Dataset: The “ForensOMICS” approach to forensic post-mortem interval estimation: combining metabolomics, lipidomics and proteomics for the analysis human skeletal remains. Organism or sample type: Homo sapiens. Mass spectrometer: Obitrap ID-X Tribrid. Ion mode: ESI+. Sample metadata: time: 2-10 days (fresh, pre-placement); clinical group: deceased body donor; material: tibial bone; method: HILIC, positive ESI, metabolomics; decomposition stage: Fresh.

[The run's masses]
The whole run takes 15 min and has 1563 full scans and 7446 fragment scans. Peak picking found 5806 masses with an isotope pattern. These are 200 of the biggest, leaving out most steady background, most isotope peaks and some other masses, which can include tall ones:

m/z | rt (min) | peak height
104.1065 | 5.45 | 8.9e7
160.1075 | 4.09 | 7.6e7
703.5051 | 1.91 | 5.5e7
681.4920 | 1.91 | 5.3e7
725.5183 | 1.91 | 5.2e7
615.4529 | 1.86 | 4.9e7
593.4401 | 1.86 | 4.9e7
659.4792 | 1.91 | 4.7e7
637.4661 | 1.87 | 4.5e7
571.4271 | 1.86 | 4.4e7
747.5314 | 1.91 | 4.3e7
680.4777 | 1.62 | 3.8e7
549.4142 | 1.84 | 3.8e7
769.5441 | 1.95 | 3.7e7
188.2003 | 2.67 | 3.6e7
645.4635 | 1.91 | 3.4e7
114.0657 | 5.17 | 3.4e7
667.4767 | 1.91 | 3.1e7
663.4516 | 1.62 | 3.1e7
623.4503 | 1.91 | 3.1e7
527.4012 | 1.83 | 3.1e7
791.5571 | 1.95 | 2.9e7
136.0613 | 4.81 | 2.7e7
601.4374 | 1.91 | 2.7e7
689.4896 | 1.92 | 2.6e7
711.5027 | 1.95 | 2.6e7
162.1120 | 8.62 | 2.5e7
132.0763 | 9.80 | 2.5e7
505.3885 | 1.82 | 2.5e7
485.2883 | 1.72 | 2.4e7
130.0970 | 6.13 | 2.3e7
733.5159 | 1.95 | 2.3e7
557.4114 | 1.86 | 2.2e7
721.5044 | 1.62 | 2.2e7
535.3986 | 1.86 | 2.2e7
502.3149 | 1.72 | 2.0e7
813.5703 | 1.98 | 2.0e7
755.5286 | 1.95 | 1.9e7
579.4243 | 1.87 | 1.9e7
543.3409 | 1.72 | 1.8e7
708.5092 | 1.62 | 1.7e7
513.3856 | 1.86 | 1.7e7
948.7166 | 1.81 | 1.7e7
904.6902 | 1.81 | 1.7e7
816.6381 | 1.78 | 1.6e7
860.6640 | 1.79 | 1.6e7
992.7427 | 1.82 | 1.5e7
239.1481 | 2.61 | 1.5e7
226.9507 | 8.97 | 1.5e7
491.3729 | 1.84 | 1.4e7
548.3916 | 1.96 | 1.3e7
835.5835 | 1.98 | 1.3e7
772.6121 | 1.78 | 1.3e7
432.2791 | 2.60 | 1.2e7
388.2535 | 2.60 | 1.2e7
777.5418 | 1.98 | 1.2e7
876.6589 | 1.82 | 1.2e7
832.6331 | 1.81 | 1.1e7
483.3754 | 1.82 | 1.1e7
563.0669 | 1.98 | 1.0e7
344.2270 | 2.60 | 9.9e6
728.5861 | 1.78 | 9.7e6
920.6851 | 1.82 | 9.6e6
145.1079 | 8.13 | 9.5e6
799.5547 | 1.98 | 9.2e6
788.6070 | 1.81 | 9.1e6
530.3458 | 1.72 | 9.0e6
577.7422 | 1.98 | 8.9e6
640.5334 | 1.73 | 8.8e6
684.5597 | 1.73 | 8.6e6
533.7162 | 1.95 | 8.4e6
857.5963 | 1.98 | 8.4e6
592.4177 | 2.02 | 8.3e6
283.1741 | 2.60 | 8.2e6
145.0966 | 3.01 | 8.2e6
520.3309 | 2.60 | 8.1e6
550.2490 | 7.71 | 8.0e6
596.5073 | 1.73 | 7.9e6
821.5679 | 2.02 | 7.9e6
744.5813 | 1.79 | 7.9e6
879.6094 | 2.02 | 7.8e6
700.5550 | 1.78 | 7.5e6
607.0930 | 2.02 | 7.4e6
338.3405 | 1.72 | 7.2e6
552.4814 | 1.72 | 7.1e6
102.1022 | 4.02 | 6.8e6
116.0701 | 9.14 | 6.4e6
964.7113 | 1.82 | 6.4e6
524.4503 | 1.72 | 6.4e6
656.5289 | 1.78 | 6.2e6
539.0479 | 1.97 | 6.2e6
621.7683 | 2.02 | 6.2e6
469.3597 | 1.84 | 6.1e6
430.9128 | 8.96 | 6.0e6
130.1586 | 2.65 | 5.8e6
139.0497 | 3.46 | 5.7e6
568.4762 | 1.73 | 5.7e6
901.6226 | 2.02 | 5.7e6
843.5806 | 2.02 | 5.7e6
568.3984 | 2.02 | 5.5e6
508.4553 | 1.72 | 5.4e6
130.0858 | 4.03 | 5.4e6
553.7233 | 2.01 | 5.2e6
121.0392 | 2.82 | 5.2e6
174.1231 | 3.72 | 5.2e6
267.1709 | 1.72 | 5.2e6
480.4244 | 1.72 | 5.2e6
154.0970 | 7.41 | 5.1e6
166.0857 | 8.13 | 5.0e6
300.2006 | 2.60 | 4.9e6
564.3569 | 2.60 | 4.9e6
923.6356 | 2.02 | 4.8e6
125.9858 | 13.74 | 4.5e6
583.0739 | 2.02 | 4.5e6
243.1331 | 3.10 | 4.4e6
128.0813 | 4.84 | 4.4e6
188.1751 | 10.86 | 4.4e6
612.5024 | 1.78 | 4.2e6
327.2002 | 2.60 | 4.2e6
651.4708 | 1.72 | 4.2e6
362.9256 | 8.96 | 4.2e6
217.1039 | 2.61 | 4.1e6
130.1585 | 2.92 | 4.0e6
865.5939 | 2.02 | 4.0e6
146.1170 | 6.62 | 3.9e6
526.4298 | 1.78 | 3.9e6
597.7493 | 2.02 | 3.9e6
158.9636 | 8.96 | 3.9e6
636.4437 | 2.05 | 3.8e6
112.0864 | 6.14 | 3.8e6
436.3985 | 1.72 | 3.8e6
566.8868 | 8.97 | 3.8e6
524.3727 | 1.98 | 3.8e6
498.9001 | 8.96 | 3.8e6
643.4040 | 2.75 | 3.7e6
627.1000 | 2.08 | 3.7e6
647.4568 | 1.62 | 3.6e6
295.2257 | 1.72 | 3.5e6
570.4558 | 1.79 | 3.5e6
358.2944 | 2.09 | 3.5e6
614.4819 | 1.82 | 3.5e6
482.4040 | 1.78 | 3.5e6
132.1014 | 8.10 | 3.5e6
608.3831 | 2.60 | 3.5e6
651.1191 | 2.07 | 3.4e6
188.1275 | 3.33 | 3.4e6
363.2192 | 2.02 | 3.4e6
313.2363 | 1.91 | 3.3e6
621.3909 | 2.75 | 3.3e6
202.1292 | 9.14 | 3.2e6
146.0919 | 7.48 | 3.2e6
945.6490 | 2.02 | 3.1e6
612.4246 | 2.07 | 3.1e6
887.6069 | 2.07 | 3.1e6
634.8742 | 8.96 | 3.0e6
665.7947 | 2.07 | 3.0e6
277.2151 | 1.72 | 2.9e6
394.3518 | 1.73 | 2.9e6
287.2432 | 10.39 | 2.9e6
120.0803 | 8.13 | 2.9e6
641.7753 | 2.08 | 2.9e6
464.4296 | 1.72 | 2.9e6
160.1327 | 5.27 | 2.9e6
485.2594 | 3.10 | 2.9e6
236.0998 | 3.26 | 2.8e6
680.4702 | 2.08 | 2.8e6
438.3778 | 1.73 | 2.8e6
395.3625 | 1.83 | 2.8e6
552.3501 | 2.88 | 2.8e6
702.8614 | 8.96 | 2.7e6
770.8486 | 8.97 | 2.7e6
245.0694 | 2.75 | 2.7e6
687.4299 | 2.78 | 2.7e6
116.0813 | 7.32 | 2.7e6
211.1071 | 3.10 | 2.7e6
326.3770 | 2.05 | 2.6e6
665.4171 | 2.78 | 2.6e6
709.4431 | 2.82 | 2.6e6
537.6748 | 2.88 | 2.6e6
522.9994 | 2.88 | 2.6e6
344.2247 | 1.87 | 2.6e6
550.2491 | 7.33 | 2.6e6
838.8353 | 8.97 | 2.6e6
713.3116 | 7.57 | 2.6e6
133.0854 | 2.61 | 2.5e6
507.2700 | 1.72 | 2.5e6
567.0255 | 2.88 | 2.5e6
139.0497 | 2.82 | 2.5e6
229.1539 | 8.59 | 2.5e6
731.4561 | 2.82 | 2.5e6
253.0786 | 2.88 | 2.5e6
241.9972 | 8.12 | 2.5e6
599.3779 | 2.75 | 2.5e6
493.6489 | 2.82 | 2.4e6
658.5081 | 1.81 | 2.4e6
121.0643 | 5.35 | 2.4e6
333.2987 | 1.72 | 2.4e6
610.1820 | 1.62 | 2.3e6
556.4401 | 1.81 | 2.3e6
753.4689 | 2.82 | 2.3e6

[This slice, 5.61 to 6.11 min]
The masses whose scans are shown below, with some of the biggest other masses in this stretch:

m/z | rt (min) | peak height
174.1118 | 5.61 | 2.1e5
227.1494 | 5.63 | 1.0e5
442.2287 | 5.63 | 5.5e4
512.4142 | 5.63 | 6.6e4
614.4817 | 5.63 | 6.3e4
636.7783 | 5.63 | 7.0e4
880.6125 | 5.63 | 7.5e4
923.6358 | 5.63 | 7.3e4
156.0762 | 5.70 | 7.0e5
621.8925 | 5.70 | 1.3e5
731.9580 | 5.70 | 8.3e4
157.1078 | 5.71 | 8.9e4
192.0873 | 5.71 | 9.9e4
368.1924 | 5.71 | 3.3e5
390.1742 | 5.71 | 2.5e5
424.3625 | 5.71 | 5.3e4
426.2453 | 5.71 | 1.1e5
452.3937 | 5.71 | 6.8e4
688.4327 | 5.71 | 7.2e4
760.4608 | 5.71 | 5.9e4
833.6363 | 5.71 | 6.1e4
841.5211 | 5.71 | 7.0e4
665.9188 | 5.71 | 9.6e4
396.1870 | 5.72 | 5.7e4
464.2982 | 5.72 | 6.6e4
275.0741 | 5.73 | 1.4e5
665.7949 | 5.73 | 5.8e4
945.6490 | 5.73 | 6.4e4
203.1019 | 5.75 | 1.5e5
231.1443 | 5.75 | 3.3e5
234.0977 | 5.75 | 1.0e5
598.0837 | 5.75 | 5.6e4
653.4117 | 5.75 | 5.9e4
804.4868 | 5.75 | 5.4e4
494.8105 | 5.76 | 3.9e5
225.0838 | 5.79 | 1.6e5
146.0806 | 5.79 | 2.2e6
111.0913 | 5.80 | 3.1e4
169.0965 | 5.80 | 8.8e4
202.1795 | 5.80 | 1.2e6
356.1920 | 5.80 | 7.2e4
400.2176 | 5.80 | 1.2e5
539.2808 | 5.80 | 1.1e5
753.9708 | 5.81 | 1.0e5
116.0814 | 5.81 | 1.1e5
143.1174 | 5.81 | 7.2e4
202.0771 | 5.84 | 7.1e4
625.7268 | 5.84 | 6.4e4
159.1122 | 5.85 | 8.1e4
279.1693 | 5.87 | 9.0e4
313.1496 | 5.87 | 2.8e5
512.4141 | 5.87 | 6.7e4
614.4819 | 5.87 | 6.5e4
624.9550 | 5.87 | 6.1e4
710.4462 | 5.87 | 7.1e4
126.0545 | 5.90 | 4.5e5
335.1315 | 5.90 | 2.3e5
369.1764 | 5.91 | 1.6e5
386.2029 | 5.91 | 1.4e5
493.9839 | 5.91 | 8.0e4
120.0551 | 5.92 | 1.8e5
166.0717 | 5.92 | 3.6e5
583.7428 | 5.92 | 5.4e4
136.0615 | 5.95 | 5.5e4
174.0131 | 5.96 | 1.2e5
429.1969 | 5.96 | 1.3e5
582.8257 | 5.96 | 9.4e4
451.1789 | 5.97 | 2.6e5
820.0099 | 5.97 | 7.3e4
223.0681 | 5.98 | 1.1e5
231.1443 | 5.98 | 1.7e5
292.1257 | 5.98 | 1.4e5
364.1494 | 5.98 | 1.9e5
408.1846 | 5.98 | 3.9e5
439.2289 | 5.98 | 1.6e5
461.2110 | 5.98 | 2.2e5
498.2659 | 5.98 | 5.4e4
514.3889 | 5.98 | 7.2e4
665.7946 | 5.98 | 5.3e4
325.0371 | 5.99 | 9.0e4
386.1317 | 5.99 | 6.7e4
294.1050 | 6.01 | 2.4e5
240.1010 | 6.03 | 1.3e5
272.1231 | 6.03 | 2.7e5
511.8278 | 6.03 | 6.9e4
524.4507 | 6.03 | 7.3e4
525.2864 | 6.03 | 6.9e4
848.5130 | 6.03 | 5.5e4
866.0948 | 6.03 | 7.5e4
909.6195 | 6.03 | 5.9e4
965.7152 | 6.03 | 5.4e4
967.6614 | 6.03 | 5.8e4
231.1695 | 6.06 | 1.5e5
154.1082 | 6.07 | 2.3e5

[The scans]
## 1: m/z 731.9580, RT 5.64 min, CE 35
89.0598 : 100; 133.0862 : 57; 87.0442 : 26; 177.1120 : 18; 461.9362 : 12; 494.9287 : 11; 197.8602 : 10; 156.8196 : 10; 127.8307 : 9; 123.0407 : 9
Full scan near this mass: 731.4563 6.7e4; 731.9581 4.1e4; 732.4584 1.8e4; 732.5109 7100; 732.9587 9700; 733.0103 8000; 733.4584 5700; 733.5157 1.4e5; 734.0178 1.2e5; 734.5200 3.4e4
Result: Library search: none. No formula scored well. The spectrum may be mixed.

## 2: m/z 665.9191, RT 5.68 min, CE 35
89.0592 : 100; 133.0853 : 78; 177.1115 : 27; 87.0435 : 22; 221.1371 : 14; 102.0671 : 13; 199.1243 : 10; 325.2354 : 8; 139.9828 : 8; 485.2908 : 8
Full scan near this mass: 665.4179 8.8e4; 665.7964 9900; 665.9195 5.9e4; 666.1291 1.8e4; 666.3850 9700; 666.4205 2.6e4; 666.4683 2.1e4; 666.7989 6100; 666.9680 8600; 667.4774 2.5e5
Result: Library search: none. No formula scored well. The spectrum may be mixed.

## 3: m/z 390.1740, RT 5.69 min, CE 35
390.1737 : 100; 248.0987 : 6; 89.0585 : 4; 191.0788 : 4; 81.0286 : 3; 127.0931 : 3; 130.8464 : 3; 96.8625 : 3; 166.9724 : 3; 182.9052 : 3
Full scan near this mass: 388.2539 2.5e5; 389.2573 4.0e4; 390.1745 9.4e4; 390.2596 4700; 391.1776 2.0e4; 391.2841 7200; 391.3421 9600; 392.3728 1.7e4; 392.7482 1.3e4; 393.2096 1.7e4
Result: Tentative composition C16H25N5NaO5+. Another ion of the same compound would help confirm this.

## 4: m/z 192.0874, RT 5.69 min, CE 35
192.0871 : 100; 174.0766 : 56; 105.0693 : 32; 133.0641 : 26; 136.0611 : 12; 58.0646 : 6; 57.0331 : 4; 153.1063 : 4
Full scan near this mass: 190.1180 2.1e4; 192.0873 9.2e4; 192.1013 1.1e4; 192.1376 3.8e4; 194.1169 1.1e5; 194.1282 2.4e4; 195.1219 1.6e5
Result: Likely formula C8H9N5O ([M+H]+, ion C8H10N5O+). (p = 0.71). Likely class: Imidazopyrimidines.
Peak assignments:
  57.0331: C3H5O+
  136.0611: C5H6N5+ loss of C3H4O
  174.0766: C8H8N5+ loss of H2O
  192.0871: precursor
Ranked candidates for C8H9N5O [M+H]+:
  3-(6-aminopurin-9-yl)prop-2-en-1-ol, Nc1ncnc2c1ncn2C=CCO: 0.06
  7,8,9,10-tetrahydropyrimido[2,1-f]purin-9-ol, OC1CCn2cnc3ncnc-3c2N1: 0.06
  not listed: 0.88

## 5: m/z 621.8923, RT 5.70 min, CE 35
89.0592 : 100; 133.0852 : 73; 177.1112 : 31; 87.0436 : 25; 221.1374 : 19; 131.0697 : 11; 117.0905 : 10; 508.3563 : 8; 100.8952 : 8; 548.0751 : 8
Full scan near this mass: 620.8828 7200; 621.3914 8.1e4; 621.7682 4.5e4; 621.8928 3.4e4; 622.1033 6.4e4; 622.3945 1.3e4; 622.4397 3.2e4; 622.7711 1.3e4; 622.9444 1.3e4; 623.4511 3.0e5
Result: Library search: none. No formula scored well. The spectrum may be mixed.

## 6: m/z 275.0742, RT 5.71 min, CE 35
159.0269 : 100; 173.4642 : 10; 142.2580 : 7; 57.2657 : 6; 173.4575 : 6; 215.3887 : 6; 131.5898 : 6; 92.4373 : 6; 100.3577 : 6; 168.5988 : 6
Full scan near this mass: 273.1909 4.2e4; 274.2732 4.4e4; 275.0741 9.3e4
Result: Tentatively Deoxyinosine, O=c1[nH]cnc2c1ncn2C1CC(O)C(CO)O1 or a related isomer (C10H12N4O4, [M+Na]+). (p = 0.52).
Peak assignments:
  159.0269: C5H4N4NaO+
Ranked candidates for C10H12N4O4 [M+Na]+:
  Deoxyinosine, O=c1[nH]cnc2c1ncn2C1CC(O)C(CO)O1: 0.48
  not listed: 0.52

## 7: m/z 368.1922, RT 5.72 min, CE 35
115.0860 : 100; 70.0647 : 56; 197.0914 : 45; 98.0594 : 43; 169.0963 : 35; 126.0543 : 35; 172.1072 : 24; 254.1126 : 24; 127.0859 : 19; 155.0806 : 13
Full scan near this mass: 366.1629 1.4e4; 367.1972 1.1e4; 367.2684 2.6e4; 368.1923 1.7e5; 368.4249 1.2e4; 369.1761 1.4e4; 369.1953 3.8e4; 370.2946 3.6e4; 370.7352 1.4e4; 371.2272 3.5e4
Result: Likely formula C16H25N5O5 ([M+H]+, ion C16H26N5O5+). (p = 0.79).
Peak assignments:
  70.0647: C4H8N+
  98.0594: C5H8NO+
  115.0860: C5H11N2O+
  126.0543: C6H8NO2+
  127.0859: C6H11N2O+
  155.0806: C7H11N2O2+
  169.0963: C8H13N2O2+
  172.1072: C7H14N3O2+
  197.0914: C9H13N2O3+
  254.1126: C11H16N3O4+
Ranked candidates for C16H25N5O5 [M+H]+:
  CC(NC(=O)C1CCCN1C=O)C(=O)NCC(=O)N1CCCC1C(N)=O (in silico): 0.20
  not listed: 0.80

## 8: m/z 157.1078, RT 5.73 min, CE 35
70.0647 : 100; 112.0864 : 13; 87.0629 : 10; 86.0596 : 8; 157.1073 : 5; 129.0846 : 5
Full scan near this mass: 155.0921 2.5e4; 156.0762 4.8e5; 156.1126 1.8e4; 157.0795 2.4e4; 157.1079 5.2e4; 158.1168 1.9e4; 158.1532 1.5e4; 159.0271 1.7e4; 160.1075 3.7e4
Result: The ion is C6H13N4O+. (p = 0.98). Likely class: Carboxylic acids and derivatives.
Peak assignments:
  70.0647: C4H8N+ loss of C2H5N3O
  86.0596: C4H8NO+ loss of C2H5N3
  112.0864: C5H10N3+ loss of CH3NO
  157.1073: precursor

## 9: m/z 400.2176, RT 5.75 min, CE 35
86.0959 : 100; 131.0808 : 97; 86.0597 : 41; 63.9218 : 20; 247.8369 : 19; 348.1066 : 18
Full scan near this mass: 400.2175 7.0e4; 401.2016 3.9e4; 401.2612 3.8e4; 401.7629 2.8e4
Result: Tentative composition C17H30N5O6+. Another ion of the same compound would help confirm this. (p = 0.69).
Peak assignments:
  86.0597: C4H8NO+
  86.0959: C5H12N+
  131.0808: C5H11N2O2+

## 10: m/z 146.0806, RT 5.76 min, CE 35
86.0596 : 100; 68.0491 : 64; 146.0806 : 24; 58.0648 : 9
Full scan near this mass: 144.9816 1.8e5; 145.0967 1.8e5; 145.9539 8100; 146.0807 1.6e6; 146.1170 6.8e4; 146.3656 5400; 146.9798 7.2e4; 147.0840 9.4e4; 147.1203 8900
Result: Likely formula C6H11NO3 ([M+H]+, ion C6H12NO3+). (p = 0.99).
Peak assignments:
  58.0648: C3H8N+ loss of C3H4O3
  68.0491: C4H6N+ loss of C2H6O3
  86.0596: C4H8NO+ loss of C2H4O2
  146.0806: precursor
Ranked candidates for C6H11NO3 [M+H]+:
  COC(=O)C1CC(O)CN1: 0.43
  not listed: 0.57

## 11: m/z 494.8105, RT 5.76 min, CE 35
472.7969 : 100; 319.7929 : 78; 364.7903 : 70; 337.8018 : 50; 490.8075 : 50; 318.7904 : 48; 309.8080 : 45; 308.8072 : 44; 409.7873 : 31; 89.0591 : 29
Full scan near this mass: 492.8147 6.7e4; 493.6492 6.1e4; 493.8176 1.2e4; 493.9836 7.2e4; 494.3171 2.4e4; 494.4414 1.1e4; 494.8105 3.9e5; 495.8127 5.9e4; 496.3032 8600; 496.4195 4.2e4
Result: Likely inorganic or metal-containing ion. (p = 0.80)

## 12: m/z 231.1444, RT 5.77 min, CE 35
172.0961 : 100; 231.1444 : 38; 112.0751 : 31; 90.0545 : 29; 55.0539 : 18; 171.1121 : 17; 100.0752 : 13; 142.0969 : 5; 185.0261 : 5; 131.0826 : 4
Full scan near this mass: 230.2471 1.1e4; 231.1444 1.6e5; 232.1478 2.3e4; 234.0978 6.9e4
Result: Likely formula C9H18N4O3 ([M+H]+, ion C9H19N4O3+). (p = 0.98). Likely class: Carboxylic acids and derivatives.
Peak assignments:
  55.0539: C4H7+
  90.0545: C3H8NO2+
  100.0752: C5H10NO+
  112.0751: C6H10NO+
  142.0969: C6H12N3O+ loss of C3H7NO2
  171.1121: C8H15N2O2+ loss of CH4N2O
  172.0961: C8H14NO3+ loss of CH5N3
  231.1444: precursor
Ranked candidates for C9H18N4O3 [M+H]+:
  COC(=O)CNC(=O)CCCCN=C(N)N (in silico): 0.09
  NC(N)=NCCCCC(=O)NCCC(=O)O (in silico): 0.08
  not listed: 0.83

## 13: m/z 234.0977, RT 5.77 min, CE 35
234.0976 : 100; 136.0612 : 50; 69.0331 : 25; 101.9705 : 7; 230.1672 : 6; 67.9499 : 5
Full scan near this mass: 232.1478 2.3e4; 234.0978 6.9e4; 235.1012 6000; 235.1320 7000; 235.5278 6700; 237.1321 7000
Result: Tentative composition C10H12N5O2+. (p = 0.83).
Peak assignments:
  69.0331: C4H5O+
  136.0612: C5H6N5+ loss of C5H6O2
  234.0976: precursor

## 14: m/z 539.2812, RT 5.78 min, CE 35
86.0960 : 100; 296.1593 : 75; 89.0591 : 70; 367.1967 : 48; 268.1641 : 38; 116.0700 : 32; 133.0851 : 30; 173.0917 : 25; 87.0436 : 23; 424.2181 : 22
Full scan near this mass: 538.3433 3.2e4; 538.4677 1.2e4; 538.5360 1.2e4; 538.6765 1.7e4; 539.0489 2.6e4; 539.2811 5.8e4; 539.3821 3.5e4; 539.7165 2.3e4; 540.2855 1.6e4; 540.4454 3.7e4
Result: Tentative composition C24H39N6O8+. (p = 0.72) The spectrum may be mixed.
Peak assignments:
  86.0960: C5H12N+
  87.0436: C4H7O2+
  89.0591: C4H9O2+
  116.0700: C5H10NO2+
  133.0851: C6H13O3+
  173.0917: C7H13N2O3+
  268.1641: C13H22N3O3+
  296.1593: C14H22N3O4+

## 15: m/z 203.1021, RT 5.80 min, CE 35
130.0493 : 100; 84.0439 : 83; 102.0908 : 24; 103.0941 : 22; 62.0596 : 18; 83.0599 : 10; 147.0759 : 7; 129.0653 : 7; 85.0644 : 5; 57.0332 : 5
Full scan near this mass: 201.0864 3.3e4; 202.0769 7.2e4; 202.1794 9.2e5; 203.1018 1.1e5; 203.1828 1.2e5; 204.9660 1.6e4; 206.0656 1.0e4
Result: The ion is C8H15N2O4+. (p = 1.00). Likely class: Carboxylic acids and derivatives.
Peak assignments:
  57.0332: C3H5O+
  62.0596: C2H8NO+
  83.0599: C4H7N2+
  84.0439: C4H6NO+
  85.0644: C5H9O+
  102.0908: C5H12NO+
  129.0653: C5H9N2O2+ loss of C3H6O2
  130.0493: C5H8NO3+ loss of C3H7NO
  147.0759: C5H11N2O3+ loss of C3H4O

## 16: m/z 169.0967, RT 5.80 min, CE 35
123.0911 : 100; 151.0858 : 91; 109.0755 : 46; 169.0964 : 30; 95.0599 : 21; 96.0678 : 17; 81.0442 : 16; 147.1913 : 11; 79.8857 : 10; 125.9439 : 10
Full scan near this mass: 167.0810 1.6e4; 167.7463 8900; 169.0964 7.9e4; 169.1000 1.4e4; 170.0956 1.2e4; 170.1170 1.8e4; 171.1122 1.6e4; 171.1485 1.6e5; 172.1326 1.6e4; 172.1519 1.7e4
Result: The ion is C8H13N2O2+. (p = 1.00).
Peak assignments:
  81.0442: C4H5N2+ loss of C4H8O2
  95.0599: C5H7N2+ loss of C3H6O2
  109.0755: C6H9N2+ loss of C2H4O2
  123.0911: C7H11N2+ loss of CH2O2
  151.0858: C8H11N2O+ loss of H2O
  169.0964: precursor

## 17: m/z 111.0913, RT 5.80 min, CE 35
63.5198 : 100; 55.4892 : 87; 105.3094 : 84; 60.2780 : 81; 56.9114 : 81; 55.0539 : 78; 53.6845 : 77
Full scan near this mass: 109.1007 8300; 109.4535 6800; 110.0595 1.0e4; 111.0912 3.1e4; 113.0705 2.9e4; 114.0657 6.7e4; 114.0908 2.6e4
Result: The ion is C6H11N2+. This scan alone may not settle the call. Some main peaks are unassigned, so the spectrum may be mixed.

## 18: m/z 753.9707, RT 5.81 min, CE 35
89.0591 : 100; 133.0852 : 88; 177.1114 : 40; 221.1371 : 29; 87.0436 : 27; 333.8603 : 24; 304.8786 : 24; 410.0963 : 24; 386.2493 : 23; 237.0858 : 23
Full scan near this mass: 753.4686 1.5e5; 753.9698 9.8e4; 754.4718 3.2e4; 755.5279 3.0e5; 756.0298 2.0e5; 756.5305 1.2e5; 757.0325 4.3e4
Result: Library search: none. No formula scored well. The spectrum may be mixed.

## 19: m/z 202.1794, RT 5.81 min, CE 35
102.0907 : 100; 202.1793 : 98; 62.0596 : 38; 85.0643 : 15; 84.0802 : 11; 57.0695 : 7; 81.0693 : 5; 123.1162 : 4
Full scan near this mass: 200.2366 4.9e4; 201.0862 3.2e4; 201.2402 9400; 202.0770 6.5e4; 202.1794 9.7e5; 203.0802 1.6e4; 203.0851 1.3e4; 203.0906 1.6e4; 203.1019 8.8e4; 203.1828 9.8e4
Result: [M+H]+, C11H23NO2, CC1(C)CC(O)CC(C)(C)N1CCO, 4-Hydroxy-1-(2-hydroxyethyl)-2,2,6,6-tetramethylpiperidine [level 2].
Peak assignments:
  57.0695: C4H9+
  62.0596: C2H8NO+
  81.0693: C6H9+
  84.0802: C5H10N+ tetrahydropyridinium (piperidine type)
  85.0643: C5H9O+
  102.0907: C5H12NO+
  123.1162: C9H15+
  202.1793: precursor

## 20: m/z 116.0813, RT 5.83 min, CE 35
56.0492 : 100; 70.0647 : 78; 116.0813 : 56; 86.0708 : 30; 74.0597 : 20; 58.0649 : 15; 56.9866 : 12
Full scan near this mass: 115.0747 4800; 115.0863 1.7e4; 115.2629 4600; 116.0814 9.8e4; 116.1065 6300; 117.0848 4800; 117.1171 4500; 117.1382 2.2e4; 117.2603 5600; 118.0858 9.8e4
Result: Likely formula C4H9N3O ([M+H]+, ion C4H10N3O+). (p = 0.93).
Peak assignments:
  56.0492: C3H6N+ loss of CH4N2O
  58.0649: C3H8N+ loss of CH2N2O
  74.0597: C3H8NO+ loss of CH2N2
  86.0708: C3H8N3+ loss of CH2O
  116.0813: precursor

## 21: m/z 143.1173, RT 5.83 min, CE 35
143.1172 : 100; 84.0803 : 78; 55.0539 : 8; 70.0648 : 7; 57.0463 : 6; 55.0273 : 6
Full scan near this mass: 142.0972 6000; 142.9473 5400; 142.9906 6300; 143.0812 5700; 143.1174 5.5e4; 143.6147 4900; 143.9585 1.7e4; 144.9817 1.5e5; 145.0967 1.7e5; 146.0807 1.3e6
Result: Likely formula C7H14N2O ([M+H]+, ion C7H15N2O+). (p = 0.85).
Peak assignments:
  55.0539: C4H7+ loss of C3H8N2O
  70.0648: C4H8N+ loss of C3H7NO
  84.0803: C5H10N+ loss of C2H5NO
  143.1172: precursor

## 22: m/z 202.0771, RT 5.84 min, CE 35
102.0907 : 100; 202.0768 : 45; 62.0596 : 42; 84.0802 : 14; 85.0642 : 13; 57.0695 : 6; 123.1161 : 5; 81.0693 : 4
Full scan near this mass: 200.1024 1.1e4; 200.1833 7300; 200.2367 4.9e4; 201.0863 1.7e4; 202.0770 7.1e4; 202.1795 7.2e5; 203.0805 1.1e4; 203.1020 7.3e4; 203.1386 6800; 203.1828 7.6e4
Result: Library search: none. No formula scored well. The spectrum may be mixed.

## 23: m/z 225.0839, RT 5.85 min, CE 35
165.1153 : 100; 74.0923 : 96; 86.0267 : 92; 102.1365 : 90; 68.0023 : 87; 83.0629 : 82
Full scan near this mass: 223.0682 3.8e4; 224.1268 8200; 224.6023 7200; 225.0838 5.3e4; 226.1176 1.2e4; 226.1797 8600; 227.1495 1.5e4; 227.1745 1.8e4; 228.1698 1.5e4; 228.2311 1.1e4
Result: The ion is C8H14N2NaO4+. Another ion of the same compound would help confirm this. Some main peaks are unassigned, so the spectrum may be mixed.

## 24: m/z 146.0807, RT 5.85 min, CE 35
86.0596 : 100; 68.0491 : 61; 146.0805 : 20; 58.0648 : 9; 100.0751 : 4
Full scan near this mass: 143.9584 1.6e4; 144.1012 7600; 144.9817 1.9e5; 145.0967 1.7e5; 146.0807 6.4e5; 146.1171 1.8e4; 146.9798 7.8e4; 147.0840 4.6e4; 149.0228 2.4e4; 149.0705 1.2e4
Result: Likely formula C6H11NO3 ([M+H]+, ion C6H12NO3+). (p = 0.99).
Peak assignments:
  58.0648: C3H8N+ loss of C3H4O3
  68.0491: C4H6N+ loss of C2H6O3
  86.0596: C4H8NO+ loss of C2H4O2
  100.0751: C5H10NO+ loss of CH2O2
  146.0805: precursor
Ranked candidates for C6H11NO3 [M+H]+:
  COC(=O)C1CC(O)CN1: 0.43
  not listed: 0.57

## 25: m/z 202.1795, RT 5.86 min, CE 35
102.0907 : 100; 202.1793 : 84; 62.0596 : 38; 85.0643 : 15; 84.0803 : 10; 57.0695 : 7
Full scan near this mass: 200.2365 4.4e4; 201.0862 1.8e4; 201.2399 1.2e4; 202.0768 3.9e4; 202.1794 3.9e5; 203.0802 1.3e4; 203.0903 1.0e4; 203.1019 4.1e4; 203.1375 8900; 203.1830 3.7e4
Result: Level 2: 4-Hydroxy-1-(2-hydroxyethyl)-2,2,6,6-tetramethylpiperidine | C11H23NO2 | [M+H]+ | CC1(C)CC(O)CC(C)(C)N1CCO Stereochemistry is not determined.
Peak assignments:
  57.0695: C4H9+
  62.0596: C2H8NO+
  84.0803: C5H10N+ tetrahydropyridinium (piperidine type)
  85.0643: C5H9O+
  102.0907: C5H12NO+
  202.1793: precursor

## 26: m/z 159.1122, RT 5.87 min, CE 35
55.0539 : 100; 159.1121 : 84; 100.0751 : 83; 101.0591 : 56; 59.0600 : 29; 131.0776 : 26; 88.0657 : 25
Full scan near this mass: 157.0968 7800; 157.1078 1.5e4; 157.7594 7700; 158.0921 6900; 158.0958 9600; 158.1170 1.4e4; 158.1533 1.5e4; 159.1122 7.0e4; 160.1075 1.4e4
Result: Likely formula C7H14N2O2 ([M+H]+, ion C7H15N2O2+). (p = 0.96).
Peak assignments:
  55.0539: C4H7+
  59.0600: C2H7N2+
  100.0751: C5H10NO+ loss of C2H5NO
  101.0591: C5H9O2+ loss of C2H6N2
  159.1121: precursor
Ranked candidates for C7H14N2O2 [M+H]+:
  5-(1-aminoethylideneamino)pentanoic acid, CC(N)=NCCCCC(=O)O: 0.48
  not listed: 0.52

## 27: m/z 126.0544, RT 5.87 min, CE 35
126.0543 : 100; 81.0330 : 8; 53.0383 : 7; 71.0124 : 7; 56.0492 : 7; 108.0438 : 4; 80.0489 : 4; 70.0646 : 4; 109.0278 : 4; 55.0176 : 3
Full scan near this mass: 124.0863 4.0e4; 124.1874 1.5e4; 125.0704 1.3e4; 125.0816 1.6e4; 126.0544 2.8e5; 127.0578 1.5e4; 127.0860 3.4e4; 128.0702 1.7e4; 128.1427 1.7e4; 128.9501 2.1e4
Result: The ion is C6H8NO2+. Possibly formed in the source. (p = 1.00).
Peak assignments:
  53.0383: C4H5+ loss of C2H3NO2
  55.0176: C3H3O+ loss of C3H5NO
  56.0492: C3H6N+ loss of C3H2O2
  70.0646: C4H8N+ loss of C2O2
  71.0124: C3H3O2+ loss of C3H5N
  80.0489: C5H6N+ loss of CH2O2
  81.0330: C5H5O+ loss of CH3NO
  108.0438: C6H6NO+ loss of H2O
  109.0278: C6H5O2+ loss of NH3
  126.0543: precursor

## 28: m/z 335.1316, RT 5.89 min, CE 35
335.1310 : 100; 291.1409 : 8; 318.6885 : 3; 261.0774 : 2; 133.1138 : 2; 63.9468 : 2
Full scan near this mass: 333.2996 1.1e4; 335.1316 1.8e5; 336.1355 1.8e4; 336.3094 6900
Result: Tentative composition C13H20N4NaO5+. This scan alone may not settle the call.

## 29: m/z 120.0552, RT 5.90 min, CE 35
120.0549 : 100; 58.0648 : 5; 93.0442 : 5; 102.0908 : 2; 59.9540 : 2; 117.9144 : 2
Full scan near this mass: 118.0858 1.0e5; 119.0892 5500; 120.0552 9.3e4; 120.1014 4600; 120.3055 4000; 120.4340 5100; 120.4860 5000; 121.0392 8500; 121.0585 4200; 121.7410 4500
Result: Tentative composition C6H6N3+.

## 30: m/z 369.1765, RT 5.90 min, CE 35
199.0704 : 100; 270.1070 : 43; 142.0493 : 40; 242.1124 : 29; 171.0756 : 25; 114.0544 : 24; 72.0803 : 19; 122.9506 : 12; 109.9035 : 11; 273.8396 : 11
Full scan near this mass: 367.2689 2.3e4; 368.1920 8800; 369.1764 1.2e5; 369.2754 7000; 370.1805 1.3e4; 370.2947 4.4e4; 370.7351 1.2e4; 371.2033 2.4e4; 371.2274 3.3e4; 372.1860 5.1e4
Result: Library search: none. No formula scored well.

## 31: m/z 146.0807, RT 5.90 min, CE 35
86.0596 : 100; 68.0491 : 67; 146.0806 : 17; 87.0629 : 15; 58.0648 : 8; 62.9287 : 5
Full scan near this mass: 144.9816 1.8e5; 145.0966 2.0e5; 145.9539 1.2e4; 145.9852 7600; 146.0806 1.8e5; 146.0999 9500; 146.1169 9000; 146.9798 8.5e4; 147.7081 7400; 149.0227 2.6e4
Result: Likely formula C6H11NO3 ([M+H]+, ion C6H12NO3+). (p = 0.99).
Peak assignments:
  58.0648: C3H8N+ loss of C3H4O3
  68.0491: C4H6N+ loss of C2H6O3
  86.0596: C4H8NO+ loss of C2H4O2
  146.0806: precursor
Ranked candidates for C6H11NO3 [M+H]+:
  COC(=O)C1CC(O)CN1: 0.43
  not listed: 0.57

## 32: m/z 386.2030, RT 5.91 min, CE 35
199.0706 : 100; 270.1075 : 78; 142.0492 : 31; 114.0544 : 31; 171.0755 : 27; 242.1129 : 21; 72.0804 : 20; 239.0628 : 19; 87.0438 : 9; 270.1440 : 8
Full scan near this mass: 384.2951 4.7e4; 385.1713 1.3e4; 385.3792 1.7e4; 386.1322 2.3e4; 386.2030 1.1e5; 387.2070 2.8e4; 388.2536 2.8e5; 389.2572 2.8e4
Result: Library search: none. No formula scored well.

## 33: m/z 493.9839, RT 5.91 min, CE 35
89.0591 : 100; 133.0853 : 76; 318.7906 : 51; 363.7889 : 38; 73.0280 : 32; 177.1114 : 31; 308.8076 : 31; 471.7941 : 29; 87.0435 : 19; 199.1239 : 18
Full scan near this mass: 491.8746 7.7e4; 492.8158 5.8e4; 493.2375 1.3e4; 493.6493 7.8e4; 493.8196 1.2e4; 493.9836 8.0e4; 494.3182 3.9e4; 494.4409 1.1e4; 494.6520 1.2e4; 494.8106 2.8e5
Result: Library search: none. No formula scored well. The spectrum may be mixed.

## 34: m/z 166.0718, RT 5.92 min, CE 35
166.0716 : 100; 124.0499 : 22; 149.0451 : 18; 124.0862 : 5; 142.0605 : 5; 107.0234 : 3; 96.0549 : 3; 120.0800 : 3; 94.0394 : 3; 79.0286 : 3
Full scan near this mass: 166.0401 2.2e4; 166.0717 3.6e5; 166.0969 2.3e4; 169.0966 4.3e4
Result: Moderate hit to 7-MeG, c1(=N)nc(O)c2c(ncn2C)[nH]1; C6H7N5O as [M+H]+. The formula is firmer than the structure. Class: Organoheterocyclic compounds / Imidazopyrimidines.
Peak assignments:
  79.0286: C4H3N2+ loss of C2H5N3O
  94.0394: C4H4N3+ loss of C2H4N2O
  96.0549: C4H6N3+ loss of C2H2N2O
  107.0234: C5H3N2O+ loss of CH5N3
  124.0499: C5H6N3O+ loss of CH2N2
  149.0451: C6H5N4O+ loss of NH3
  166.0716: precursor

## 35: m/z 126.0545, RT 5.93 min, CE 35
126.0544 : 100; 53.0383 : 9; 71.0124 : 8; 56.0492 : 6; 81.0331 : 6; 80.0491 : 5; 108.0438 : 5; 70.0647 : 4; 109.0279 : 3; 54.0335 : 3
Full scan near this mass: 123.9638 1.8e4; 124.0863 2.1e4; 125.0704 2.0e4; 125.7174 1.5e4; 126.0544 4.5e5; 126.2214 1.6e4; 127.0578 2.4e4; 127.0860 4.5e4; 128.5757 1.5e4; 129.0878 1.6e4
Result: The ion is C6H8NO2+. Possibly formed in the source. (p = 1.00).
Peak assignments:
  53.0383: C4H5+ loss of C2H3NO2
  54.0335: C3H4N+ loss of C3H4O2
  56.0492: C3H6N+ loss of C3H2O2
  70.0647: C4H8N+ loss of C2O2
  71.0124: C3H3O2+ loss of C3H5N
  80.0491: C5H6N+ loss of CH2O2
  81.0331: C5H5O+ loss of CH3NO
  108.0438: C6H6NO+ loss of H2O
  109.0279: C6H5O2+ loss of NH3
  126.0544: precursor

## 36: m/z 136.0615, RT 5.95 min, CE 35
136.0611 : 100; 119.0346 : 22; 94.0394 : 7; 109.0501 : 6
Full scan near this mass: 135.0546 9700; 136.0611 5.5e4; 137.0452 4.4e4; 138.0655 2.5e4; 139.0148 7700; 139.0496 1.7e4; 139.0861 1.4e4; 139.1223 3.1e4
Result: The ion is C5H6N5+. (p = 1.00).
Peak assignments:
  94.0394: C4H4N3+ loss of CH2N2
  109.0501: C4H5N4+ loss of HCN
  119.0346: C5H3N4+ loss of NH3
  136.0611: precursor

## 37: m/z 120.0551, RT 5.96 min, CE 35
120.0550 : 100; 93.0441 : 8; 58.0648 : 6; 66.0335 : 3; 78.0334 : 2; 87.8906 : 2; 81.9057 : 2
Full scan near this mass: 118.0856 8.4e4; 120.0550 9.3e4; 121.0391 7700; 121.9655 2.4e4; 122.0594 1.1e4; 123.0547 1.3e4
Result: Likely formula C6H5N3 ([M+H]+, ion C6H6N3+). (p = 0.92).
Peak assignments:
  66.0335: C4H4N+ loss of C2H2N2
  78.0334: C5H4N+ loss of CH2N2
  93.0441: C5H5N2+ loss of HCN
  120.0550: precursor
Ranked candidates for C6H5N3 [M+H]+:
  1H-1,3-diazepine-7-carbonitrile, N#CC1=CC=CN=CN1: 0.12
  1H-imidazo[4,5-b]pyridine, c1cnc2nc[nH]c2c1: 0.06
  imidazo[1,2-a]pyrazine, c1cn2ccnc2cn1: 0.04
  3-aminopyridine-2-carbonitrile, N#Cc1ncccc1N: 0.04
  not listed: 0.74

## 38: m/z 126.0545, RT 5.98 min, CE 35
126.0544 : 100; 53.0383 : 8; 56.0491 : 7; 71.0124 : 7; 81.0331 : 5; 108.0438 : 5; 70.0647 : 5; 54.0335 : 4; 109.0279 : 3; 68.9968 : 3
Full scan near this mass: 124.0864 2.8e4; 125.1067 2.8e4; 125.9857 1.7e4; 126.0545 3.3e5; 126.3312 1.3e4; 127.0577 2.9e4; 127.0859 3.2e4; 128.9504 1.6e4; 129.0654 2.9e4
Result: The ion is C6H8NO2+. Possibly formed in the source. (p = 1.00).
Peak assignments:
  53.0383: C4H5+ loss of C2H3NO2
  54.0335: C3H4N+ loss of C3H4O2
  56.0491: C3H6N+ loss of C3H2O2
  68.9968: C3HO2+ loss of C3H7N
  70.0647: C4H8N+ loss of C2O2
  71.0124: C3H3O2+ loss of C3H5N
  81.0331: C5H5O+ loss of CH3NO
  108.0438: C6H6NO+ loss of H2O
  109.0279: C6H5O2+ loss of NH3
  126.0544: precursor

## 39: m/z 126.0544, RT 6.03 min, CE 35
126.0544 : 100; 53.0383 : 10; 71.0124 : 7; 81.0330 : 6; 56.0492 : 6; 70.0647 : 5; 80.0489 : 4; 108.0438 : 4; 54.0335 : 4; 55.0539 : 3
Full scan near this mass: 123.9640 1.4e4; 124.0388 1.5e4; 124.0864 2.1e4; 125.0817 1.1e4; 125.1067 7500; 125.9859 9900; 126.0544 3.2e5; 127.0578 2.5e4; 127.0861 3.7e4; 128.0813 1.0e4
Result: The ion is C6H8NO2+. (p = 1.00).
Peak assignments:
  53.0383: C4H5+ loss of C2H3NO2
  54.0335: C3H4N+ loss of C3H4O2
  55.0539: C4H7+ loss of C2HNO2
  56.0492: C3H6N+ loss of C3H2O2
  70.0647: C4H8N+ loss of C2O2
  71.0124: C3H3O2+ loss of C3H5N
  80.0489: C5H6N+ loss of CH2O2
  81.0330: C5H5O+ loss of CH3NO
  108.0438: C6H6NO+ loss of H2O
  126.0544: precursor

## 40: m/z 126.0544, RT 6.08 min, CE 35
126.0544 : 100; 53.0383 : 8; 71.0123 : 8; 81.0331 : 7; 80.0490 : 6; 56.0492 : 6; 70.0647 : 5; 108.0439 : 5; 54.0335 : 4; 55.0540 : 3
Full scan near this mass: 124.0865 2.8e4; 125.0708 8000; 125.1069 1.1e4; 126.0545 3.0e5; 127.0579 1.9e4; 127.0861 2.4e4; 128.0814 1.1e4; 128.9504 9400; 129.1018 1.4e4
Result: The ion is C6H8NO2+. (p = 1.00).
Peak assignments:
  53.0383: C4H5+ loss of C2H3NO2
  54.0335: C3H4N+ loss of C3H4O2
  55.0540: C4H7+ loss of C2HNO2
  56.0492: C3H6N+ loss of C3H2O2
  70.0647: C4H8N+ loss of C2O2
  71.0123: C3H3O2+ loss of C3H5N
  80.0490: C5H6N+ loss of CH2O2
  81.0331: C5H5O+ loss of CH3NO
  108.0439: C6H6NO+ loss of H2O
  126.0544: precursor

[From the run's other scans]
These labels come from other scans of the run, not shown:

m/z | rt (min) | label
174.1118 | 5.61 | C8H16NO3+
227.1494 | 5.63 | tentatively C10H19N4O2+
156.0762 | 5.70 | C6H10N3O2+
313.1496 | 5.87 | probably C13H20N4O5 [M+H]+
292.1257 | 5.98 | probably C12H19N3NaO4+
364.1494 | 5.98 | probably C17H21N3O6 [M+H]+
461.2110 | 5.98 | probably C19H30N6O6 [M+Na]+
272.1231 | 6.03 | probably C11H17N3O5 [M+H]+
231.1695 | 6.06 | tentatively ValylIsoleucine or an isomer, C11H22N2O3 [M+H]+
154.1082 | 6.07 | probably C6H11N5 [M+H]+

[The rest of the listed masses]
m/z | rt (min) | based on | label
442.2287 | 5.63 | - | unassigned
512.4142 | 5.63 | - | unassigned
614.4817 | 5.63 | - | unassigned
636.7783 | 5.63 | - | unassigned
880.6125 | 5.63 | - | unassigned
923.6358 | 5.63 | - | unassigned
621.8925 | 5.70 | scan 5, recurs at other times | unassigned (perhaps background, or a peak's tail)
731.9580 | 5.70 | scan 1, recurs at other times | unassigned (perhaps background, or a peak's tail)
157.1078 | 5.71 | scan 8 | C6H13N4O+
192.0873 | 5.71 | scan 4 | probably C8H9N5O [M+H]+
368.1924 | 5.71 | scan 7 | probably C16H25N5O5 [M+H]+
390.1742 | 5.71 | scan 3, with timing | probably [M+Na]+ of the molecule that gives 368.1924 (C16H25N5O5)
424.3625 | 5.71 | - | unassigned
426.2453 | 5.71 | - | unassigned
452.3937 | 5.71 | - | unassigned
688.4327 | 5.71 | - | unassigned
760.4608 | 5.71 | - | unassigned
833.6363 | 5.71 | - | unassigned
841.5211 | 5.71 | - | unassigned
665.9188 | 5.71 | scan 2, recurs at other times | unassigned (perhaps background, or a peak's tail)
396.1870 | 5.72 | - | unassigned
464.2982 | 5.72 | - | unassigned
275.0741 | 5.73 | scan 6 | tentatively Deoxyinosine or an isomer, C10H12N4O4 [M+Na]+
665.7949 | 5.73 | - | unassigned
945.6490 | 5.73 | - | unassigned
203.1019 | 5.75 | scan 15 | C8H15N2O4+
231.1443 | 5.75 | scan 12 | probably C9H18N4O3 [M+H]+
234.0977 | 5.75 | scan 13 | tentatively C10H12N5O2+
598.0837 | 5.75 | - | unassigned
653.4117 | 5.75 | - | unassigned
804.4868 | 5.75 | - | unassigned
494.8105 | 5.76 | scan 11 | probably an inorganic or metal-containing ion
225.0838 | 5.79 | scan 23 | probably C8H14N2NaO4+ (the spectrum may be mixed)
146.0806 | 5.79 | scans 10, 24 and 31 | probably C6H11NO3 [M+H]+
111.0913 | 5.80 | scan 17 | probably C6H11N2+ (the spectrum may be mixed)
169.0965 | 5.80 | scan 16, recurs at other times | C8H13N2O2+ (perhaps background, or a peak's tail)
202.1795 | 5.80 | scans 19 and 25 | putatively 4-Hydroxy-1-(2-hydroxyethyl)-2,2,6,6-tetramethylpiperidine, C11H23NO2 [M+H]+, usually a lab contaminant
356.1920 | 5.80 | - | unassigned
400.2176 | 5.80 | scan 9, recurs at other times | tentatively C17H30N5O6+ (perhaps background, or a peak's tail)
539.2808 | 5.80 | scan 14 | tentatively C24H39N6O8+ (the spectrum may be mixed)
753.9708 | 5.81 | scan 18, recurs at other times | unassigned (perhaps background, or a peak's tail)
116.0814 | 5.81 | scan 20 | probably C4H9N3O [M+H]+
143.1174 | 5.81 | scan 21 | probably C7H14N2O [M+H]+
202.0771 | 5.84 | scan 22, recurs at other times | unassigned (perhaps background, or a peak's tail)
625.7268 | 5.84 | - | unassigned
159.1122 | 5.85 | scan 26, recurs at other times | probably C7H14N2O2 [M+H]+ (perhaps background, or a peak's tail)
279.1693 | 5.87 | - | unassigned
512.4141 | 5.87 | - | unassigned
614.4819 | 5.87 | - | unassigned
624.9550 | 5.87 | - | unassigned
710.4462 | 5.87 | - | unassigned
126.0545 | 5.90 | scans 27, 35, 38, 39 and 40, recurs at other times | C6H8NO2+ (perhaps background, or a peak's tail)
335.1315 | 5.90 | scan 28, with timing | probably [M+Na]+ of the molecule that gives 313.1496 (C13H20N4O5)
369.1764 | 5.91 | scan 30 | unassigned
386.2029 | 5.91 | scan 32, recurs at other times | unassigned (perhaps background, or a peak's tail)
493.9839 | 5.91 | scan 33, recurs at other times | unassigned (perhaps background, or a peak's tail)
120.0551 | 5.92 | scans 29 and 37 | probably C6H5N3 [M+H]+
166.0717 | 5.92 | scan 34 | tentatively 7-MeG or an isomer, C6H7N5O [M+H]+
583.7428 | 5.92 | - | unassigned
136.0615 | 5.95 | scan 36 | C5H6N5+
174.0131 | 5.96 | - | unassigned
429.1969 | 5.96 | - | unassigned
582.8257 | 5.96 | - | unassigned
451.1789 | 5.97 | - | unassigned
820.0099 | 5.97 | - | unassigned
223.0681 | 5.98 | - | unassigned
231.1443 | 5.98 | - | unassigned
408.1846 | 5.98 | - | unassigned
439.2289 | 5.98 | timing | probably [M+H]+ of the molecule that gives 461.2110 (C19H30N6O6)
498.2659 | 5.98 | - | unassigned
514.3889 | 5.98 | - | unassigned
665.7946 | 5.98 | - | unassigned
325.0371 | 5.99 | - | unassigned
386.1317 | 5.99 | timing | probably [M+Na]+ of the molecule that gives 364.1494 (C17H21N3O6)
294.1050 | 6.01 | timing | probably [M+Na]+ of the molecule that gives 272.1231 (C11H17N3O5)
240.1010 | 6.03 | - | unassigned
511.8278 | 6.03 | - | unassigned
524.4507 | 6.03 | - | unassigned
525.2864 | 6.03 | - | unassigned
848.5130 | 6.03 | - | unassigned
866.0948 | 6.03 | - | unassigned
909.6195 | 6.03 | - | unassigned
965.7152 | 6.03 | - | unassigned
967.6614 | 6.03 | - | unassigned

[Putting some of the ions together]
- At 5.71 min, 2 masses probably come from one molecule, C16H25N5O5: 368.1924 [M+H]+ and 390.1742 [M+Na]+.
- At 5.87 min, 2 masses probably come from one molecule, C13H20N4O5: 313.1496 [M+H]+ and 335.1315 [M+Na]+.
- At 5.98 min, 2 masses probably come from one molecule, C19H30N6O6: 461.2110 [M+Na]+ and 439.2289 [M+H]+.
- At 5.98 min, 2 masses probably come from one molecule, C17H21N3O6: 364.1494 [M+H]+ and 386.1317 [M+Na]+.
- At 6.03 min, 2 masses probably come from one molecule, C11H17N3O5: 272.1231 [M+H]+ and 294.1050 [M+Na]+.